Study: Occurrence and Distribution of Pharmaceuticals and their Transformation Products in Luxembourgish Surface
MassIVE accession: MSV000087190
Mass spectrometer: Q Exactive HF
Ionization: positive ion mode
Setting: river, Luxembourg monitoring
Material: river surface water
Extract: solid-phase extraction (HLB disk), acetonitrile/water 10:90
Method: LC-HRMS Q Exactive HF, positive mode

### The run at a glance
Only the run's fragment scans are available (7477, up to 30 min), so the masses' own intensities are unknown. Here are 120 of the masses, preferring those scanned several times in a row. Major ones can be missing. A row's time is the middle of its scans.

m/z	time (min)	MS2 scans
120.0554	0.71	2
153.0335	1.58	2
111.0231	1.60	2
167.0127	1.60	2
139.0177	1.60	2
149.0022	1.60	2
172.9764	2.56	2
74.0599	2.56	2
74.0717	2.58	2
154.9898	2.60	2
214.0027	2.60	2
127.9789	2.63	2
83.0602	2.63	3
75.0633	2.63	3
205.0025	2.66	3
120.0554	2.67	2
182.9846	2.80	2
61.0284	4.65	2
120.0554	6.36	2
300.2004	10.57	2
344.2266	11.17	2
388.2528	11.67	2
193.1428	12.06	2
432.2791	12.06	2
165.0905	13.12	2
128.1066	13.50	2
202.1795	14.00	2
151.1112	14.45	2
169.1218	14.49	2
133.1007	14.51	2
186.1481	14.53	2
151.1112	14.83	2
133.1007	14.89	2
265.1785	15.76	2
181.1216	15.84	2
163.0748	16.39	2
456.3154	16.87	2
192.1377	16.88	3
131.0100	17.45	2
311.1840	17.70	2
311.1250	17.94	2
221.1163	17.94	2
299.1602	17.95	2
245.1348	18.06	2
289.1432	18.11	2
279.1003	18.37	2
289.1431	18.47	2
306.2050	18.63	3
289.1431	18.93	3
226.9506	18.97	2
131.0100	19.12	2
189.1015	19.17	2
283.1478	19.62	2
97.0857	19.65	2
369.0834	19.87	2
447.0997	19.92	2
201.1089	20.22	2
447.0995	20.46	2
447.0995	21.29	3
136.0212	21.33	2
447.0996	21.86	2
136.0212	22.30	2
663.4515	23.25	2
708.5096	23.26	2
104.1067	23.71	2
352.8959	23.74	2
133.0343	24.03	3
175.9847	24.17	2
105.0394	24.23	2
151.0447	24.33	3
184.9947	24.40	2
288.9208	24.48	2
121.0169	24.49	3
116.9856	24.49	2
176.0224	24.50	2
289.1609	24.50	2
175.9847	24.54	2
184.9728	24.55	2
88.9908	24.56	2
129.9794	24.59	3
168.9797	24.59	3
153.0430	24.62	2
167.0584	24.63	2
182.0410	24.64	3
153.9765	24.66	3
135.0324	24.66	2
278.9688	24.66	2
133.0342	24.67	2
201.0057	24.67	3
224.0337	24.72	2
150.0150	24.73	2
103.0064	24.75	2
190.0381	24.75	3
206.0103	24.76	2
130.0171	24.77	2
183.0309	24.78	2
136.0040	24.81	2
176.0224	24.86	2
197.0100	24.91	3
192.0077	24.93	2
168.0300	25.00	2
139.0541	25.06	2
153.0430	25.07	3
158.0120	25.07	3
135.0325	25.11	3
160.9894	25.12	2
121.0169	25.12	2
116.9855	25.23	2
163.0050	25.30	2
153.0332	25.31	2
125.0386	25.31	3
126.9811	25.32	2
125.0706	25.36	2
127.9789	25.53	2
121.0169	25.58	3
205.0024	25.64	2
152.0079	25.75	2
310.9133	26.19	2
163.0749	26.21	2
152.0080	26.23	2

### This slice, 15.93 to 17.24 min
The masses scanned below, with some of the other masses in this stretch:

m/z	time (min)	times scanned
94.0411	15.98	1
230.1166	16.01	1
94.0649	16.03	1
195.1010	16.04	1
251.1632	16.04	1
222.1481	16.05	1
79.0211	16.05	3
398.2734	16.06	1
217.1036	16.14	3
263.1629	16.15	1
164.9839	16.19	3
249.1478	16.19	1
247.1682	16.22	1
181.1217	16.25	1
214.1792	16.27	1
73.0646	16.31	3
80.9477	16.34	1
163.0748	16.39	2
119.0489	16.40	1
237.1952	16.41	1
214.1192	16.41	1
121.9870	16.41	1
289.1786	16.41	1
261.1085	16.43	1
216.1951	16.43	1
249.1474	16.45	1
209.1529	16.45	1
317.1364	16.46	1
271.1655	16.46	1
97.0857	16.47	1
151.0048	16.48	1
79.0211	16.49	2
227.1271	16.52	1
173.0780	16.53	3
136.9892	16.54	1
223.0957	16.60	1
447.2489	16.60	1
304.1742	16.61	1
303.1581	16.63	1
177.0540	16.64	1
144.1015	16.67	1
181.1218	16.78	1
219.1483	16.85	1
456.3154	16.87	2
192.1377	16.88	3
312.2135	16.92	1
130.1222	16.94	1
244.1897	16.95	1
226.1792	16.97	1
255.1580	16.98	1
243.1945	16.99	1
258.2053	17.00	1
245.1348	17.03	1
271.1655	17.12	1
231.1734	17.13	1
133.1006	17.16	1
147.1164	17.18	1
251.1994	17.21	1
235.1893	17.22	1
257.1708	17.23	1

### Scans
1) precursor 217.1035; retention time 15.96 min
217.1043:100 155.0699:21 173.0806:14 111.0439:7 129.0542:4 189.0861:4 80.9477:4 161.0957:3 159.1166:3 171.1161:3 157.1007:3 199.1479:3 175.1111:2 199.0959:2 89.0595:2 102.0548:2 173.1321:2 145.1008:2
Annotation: Low-mass fragments fit 173.0806 C8H13O4+, 171.1161 C13H15+, 159.1166 C12H15+, 157.1007 C12H13+, 145.1008 C11H13+, 89.0595 C4H9O2+.

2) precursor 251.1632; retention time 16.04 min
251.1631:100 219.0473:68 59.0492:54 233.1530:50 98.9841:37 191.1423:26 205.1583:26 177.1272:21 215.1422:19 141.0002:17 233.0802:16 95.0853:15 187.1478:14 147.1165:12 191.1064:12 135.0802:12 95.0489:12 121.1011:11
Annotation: C15H23O3+; most likely C15H22O3 as [M+H]+. No structure assigned. Confidence 0.90.
Assigned peaks:
- 59.0492 C3H7O+
- 95.0489 C6H7O+
- 95.0853 C7H11+
- 121.1011 C9H13+
- 135.0802 C9H11O+
- 147.1165 C11H15+
- 177.1272 C12H17O+ (C3H6O2 lost)
- 187.1478 C14H19+ (CH2O2 + H2O lost)
- 191.1064 C12H15O2+ (C3H8O lost)
- 191.1423 C13H19O+ (C2H4O2 lost)
- 205.1583 C14H21O+ (CH2O2 lost)
- 215.1422 C15H19O+ (2 H2O lost)
- 233.1530 C15H21O2+ (H2O lost)
- 251.1631 C15H23O3+ (precursor)

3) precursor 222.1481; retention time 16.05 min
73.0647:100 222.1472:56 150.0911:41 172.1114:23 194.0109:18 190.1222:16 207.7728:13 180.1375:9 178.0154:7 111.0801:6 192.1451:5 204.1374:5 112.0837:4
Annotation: The ion is C13H20NO2+. Confidence 0.99. Class: Organooxygen compounds.
Assigned peaks:
- 73.0647 C4H9O+
- 111.0801 C7H11O+
- 150.0911 C9H12NO+ (C4H8O lost)
- 172.1114 C12H14N+
- 180.1375 C11H18NO+ (C2H2O lost)
- 190.1222 C12H16NO+ (CH4O lost)
- 204.1374 C13H18NO+ (H2O lost)
- 222.1472 C13H20NO2+ (precursor)

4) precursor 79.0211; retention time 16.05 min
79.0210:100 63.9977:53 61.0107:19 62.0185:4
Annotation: C2H6OS, seen as [M+H]+; assigned to Dimethyl sulfoxide, C[S+](C)[O-]. Confidence 0.90.
Candidates for C2H6OS [M+H]+, with the chance of each:
- Dimethyl sulfoxide, C[S+](C)[O-] 0.90
- not listed 0.10
Assigned peaks:
- 61.0107 C2H5S+ (H2O lost)
- 79.0210 C2H7OS+ (precursor)

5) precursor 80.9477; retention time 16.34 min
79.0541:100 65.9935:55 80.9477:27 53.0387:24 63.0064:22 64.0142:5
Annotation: No annotation.

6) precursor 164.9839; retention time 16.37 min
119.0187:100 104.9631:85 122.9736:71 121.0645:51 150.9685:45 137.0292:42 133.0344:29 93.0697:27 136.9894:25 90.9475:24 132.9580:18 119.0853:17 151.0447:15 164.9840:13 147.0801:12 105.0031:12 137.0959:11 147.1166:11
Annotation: Precursor loses CO to 136.9894, CH4O to 132.9580, C2H2O to 122.9736, C2H4O2 to 104.9631.

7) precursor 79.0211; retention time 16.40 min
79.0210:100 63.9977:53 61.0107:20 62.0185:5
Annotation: C2H6OS, seen as [M+H]+; assigned to Dimethyl sulfoxide, C[S+](C)[O-]. Confidence 0.90.
Candidates for C2H6OS [M+H]+, with the chance of each:
- Dimethyl sulfoxide, C[S+](C)[O-] 0.90
- not listed 0.10
Assigned peaks:
- 61.0107 C2H5S+ (H2O lost)
- 79.0210 C2H7OS+ (precursor)

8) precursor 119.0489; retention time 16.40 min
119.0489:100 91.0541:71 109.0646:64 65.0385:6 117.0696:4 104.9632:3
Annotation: The ion is C8H7O+. Confidence 1.00.
Assigned peaks:
- 65.0385 C5H5+ (C3H2O lost)
- 91.0541 C7H7+ (CO lost)
- 119.0489 C8H7O+ (precursor)

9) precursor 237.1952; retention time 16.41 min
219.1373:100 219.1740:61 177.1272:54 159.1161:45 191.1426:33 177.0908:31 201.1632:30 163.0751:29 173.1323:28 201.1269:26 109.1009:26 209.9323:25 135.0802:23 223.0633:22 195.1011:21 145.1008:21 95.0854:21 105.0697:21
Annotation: Low-mass fragments fit 135.0802 C9H11O+, 109.1009 C8H13+, 105.0697 C8H9+, 95.0854 C7H11+.

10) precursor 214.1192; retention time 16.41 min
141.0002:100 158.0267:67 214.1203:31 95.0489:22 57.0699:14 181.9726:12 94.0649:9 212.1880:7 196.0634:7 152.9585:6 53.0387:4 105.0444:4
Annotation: Tentative composition C12H17NNaO+. This ion alone may not settle the call. Some main peaks are unassigned, so the spectrum may be mixed.

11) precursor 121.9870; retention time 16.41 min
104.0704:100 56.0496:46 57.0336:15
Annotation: No confident match or formula.

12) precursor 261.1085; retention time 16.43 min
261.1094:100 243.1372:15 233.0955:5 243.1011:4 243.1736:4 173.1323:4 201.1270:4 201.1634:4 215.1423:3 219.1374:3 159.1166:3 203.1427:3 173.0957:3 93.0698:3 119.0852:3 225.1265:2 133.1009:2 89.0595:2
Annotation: Tentative composition C13H18NaO4+. A better scan would help confirm this.

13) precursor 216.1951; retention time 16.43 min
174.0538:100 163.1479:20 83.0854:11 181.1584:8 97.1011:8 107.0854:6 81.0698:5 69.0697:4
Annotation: Tentative composition C12H26NO2+.

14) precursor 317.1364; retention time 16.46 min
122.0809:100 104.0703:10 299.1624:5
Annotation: Ranked ion formulas (unconfirmed): C12H22N4O4P+, score 0.74. The first would be C12H21N4O4P as [M+H]+. Low-mass fragments fit 122.0809 C4H12NO3+, 104.0703 C4H10NO2+.

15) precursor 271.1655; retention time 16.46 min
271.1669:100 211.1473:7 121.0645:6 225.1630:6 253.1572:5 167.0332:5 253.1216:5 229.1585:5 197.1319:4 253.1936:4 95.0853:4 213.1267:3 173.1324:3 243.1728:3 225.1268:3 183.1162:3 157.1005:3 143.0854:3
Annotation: Tentative composition C16H24NaO2+. This ion alone may not settle the call.

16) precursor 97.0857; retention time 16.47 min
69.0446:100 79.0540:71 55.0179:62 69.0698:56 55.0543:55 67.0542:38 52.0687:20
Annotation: Unassigned.

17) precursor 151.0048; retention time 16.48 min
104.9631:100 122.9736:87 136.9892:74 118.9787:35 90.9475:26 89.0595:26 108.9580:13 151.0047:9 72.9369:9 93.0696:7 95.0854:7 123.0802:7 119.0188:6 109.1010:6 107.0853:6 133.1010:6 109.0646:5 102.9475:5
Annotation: Likely inorganic or metal-containing ion. Confidence 0.80.

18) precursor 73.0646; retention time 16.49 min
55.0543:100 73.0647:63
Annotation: C4H9O+; most likely C4H8O as [M+H]+. No structure assigned. Confidence 0.95. Class: Organooxygen compounds.
Candidates for C4H8O [M+H]+, with the chance of each:
- Butanone, CCC(C)=O 0.47
- 2-methylpropanal, CC(C)C=O 0.11
- not listed 0.42
Assigned peaks:
- 55.0543 C4H7+ (H2O lost)
- 73.0647 C4H9O+ (precursor)

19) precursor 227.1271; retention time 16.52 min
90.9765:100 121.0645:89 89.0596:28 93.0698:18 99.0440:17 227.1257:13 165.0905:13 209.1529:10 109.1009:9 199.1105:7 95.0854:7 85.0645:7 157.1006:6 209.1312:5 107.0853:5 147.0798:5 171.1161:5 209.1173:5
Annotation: The ion is C12H19O4+. Confidence 0.94.
Assigned peaks:
- 85.0645 C5H9O+
- 89.0596 C4H9O2+
- 93.0698 C7H9+
- 95.0854 C7H11+
- 99.0440 C5H7O2+
- 107.0853 C8H11+
- 109.1009 C8H13+
- 121.0645 C8H9O+
- 147.0798 C10H11O+
- 165.0905 C10H13O2+ (C2H6O2 lost)
- 209.1173 C12H17O3+ (H2O lost)
- 227.1257 C12H19O4+ (precursor)

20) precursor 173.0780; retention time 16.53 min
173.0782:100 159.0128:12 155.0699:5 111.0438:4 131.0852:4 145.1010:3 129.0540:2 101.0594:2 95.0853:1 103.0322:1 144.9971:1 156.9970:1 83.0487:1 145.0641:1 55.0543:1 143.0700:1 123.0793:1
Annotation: Low-mass fragments fit 101.0594 C5H9O2+.

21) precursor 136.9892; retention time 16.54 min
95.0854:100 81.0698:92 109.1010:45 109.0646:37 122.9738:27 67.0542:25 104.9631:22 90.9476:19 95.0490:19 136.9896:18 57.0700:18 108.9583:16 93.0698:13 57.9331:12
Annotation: Reads as iron adduct ion (FeC2H9O3+). A better scan would help confirm this. Confidence 0.95.

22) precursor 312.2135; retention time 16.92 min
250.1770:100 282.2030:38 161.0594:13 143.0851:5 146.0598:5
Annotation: Ranked ion formulas (unconfirmed): C15H31NNaO4+, score 0.14. Precursor loses CH2O to 282.2030.

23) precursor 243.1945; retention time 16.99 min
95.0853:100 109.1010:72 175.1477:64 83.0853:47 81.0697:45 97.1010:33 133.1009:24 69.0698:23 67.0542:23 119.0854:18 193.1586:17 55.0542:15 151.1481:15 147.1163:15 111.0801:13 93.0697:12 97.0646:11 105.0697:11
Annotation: Tentative composition C14H27O3+. Confidence 0.81.
Assigned peaks:
- 55.0542 C4H7+
- 67.0542 C5H7+
- 69.0698 C5H9+
- 81.0697 C6H9+
- 83.0853 C6H11+
- 93.0697 C7H9+
- 95.0853 C7H11+
- 97.0646 C6H9O+
- 97.1010 C7H13+
- 105.0697 C8H9+
- 109.1010 C8H13+
- 111.0801 C7H11O+
- 119.0854 C9H11+
- 133.1009 C10H13+
- 147.1163 C11H15+
- 151.1481 C11H19+ (C3H8O3 lost)
- 175.1477 C13H19+
- 193.1586 C13H21O+

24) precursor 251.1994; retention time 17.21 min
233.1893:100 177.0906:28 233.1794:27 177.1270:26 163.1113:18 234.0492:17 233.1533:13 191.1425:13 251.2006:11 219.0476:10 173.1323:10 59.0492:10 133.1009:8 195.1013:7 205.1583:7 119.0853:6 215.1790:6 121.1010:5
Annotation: C16H27O2+; most likely C16H26O2 as [M+H]+. No structure assigned. Confidence 0.79.
Assigned peaks:
- 59.0492 C3H7O+
- 119.0853 C9H11+
- 121.1010 C9H13+
- 133.1009 C10H13+
- 163.1113 C11H15O+ (C5H12O lost)
- 173.1323 C13H17+
- 177.1270 C12H17O+ (C4H10O lost)
- 191.1425 C13H19O+ (C3H8O lost)
- 205.1583 C14H21O+ (C2H6O lost)
- 215.1790 C16H23+ (2 H2O lost)
- 233.1893 C16H25O+ (H2O lost)
- 251.2006 C16H27O2+ (precursor)

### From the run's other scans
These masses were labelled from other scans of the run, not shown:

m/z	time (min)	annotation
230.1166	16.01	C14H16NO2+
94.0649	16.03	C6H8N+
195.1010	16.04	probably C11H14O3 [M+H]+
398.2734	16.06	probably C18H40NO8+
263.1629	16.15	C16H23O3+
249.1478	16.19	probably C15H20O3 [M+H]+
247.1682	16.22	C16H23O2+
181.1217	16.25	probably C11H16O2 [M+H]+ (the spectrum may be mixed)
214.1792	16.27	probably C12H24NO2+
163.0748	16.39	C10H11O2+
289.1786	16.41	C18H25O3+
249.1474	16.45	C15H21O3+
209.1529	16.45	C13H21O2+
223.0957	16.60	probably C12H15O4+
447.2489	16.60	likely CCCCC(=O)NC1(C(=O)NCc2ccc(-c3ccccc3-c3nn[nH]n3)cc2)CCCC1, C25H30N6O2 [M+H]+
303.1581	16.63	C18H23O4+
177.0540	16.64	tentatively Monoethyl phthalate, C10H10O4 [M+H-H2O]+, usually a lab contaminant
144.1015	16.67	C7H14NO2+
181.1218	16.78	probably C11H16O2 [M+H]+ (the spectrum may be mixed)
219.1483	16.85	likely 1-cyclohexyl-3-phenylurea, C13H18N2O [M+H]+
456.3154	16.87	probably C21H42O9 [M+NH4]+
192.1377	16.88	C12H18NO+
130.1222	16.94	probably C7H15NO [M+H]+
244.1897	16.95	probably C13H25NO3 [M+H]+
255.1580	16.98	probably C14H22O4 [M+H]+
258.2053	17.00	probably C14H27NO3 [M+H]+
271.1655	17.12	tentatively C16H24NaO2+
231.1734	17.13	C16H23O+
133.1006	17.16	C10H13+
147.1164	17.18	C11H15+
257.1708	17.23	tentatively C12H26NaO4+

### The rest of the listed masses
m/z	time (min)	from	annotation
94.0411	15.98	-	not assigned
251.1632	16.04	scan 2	probably C15H22O3 [M+H]+
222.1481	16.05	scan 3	C13H20NO2+
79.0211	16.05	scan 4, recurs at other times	Dimethyl sulfoxide, C2H6OS [M+H]+, usually a lab contaminant (perhaps background, or a peak's tail)
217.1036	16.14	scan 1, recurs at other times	not assigned (perhaps background, or a peak's tail)
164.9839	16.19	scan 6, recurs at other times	not assigned (perhaps background, or a peak's tail)
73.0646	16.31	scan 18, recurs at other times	probably C4H8O [M+H]+ (perhaps background, or a peak's tail)
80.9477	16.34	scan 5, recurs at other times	not assigned (perhaps background, or a peak's tail)
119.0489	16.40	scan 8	C8H7O+
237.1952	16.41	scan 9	not assigned
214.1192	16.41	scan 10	tentatively C12H17NNaO+ (the spectrum may be mixed)
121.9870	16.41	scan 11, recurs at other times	not assigned (perhaps background, or a peak's tail)
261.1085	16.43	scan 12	tentatively C13H18NaO4+
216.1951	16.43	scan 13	tentatively C12H26NO2+
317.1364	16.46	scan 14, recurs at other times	not assigned (perhaps background, or a peak's tail)
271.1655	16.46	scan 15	tentatively C16H24NaO2+
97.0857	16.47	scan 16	not assigned
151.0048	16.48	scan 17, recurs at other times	probably an inorganic or metal-containing ion (perhaps background, or a peak's tail)
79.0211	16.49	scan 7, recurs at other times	Dimethyl sulfoxide, C2H6OS [M+H]+, usually a lab contaminant (perhaps background, or a peak's tail)
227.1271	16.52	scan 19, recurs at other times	C12H19O4+ (perhaps background, or a peak's tail)
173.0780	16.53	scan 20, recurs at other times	not assigned (perhaps background, or a peak's tail)
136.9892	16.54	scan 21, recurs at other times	probably an iron adduct ion (perhaps background, or a peak's tail)
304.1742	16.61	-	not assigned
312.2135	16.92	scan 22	not assigned
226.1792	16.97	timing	probably [M+H-H2O]+ of the molecule that gives 244.1897 (C13H25NO3)
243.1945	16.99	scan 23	tentatively C14H27O3+
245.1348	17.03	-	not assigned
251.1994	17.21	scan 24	probably C16H26O2 [M+H]+
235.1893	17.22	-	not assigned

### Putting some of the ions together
- At 16.95 min, 2 masses probably come from one molecule, C13H25NO3: 244.1897 [M+H]+ and 226.1792 [M+H-H2O]+.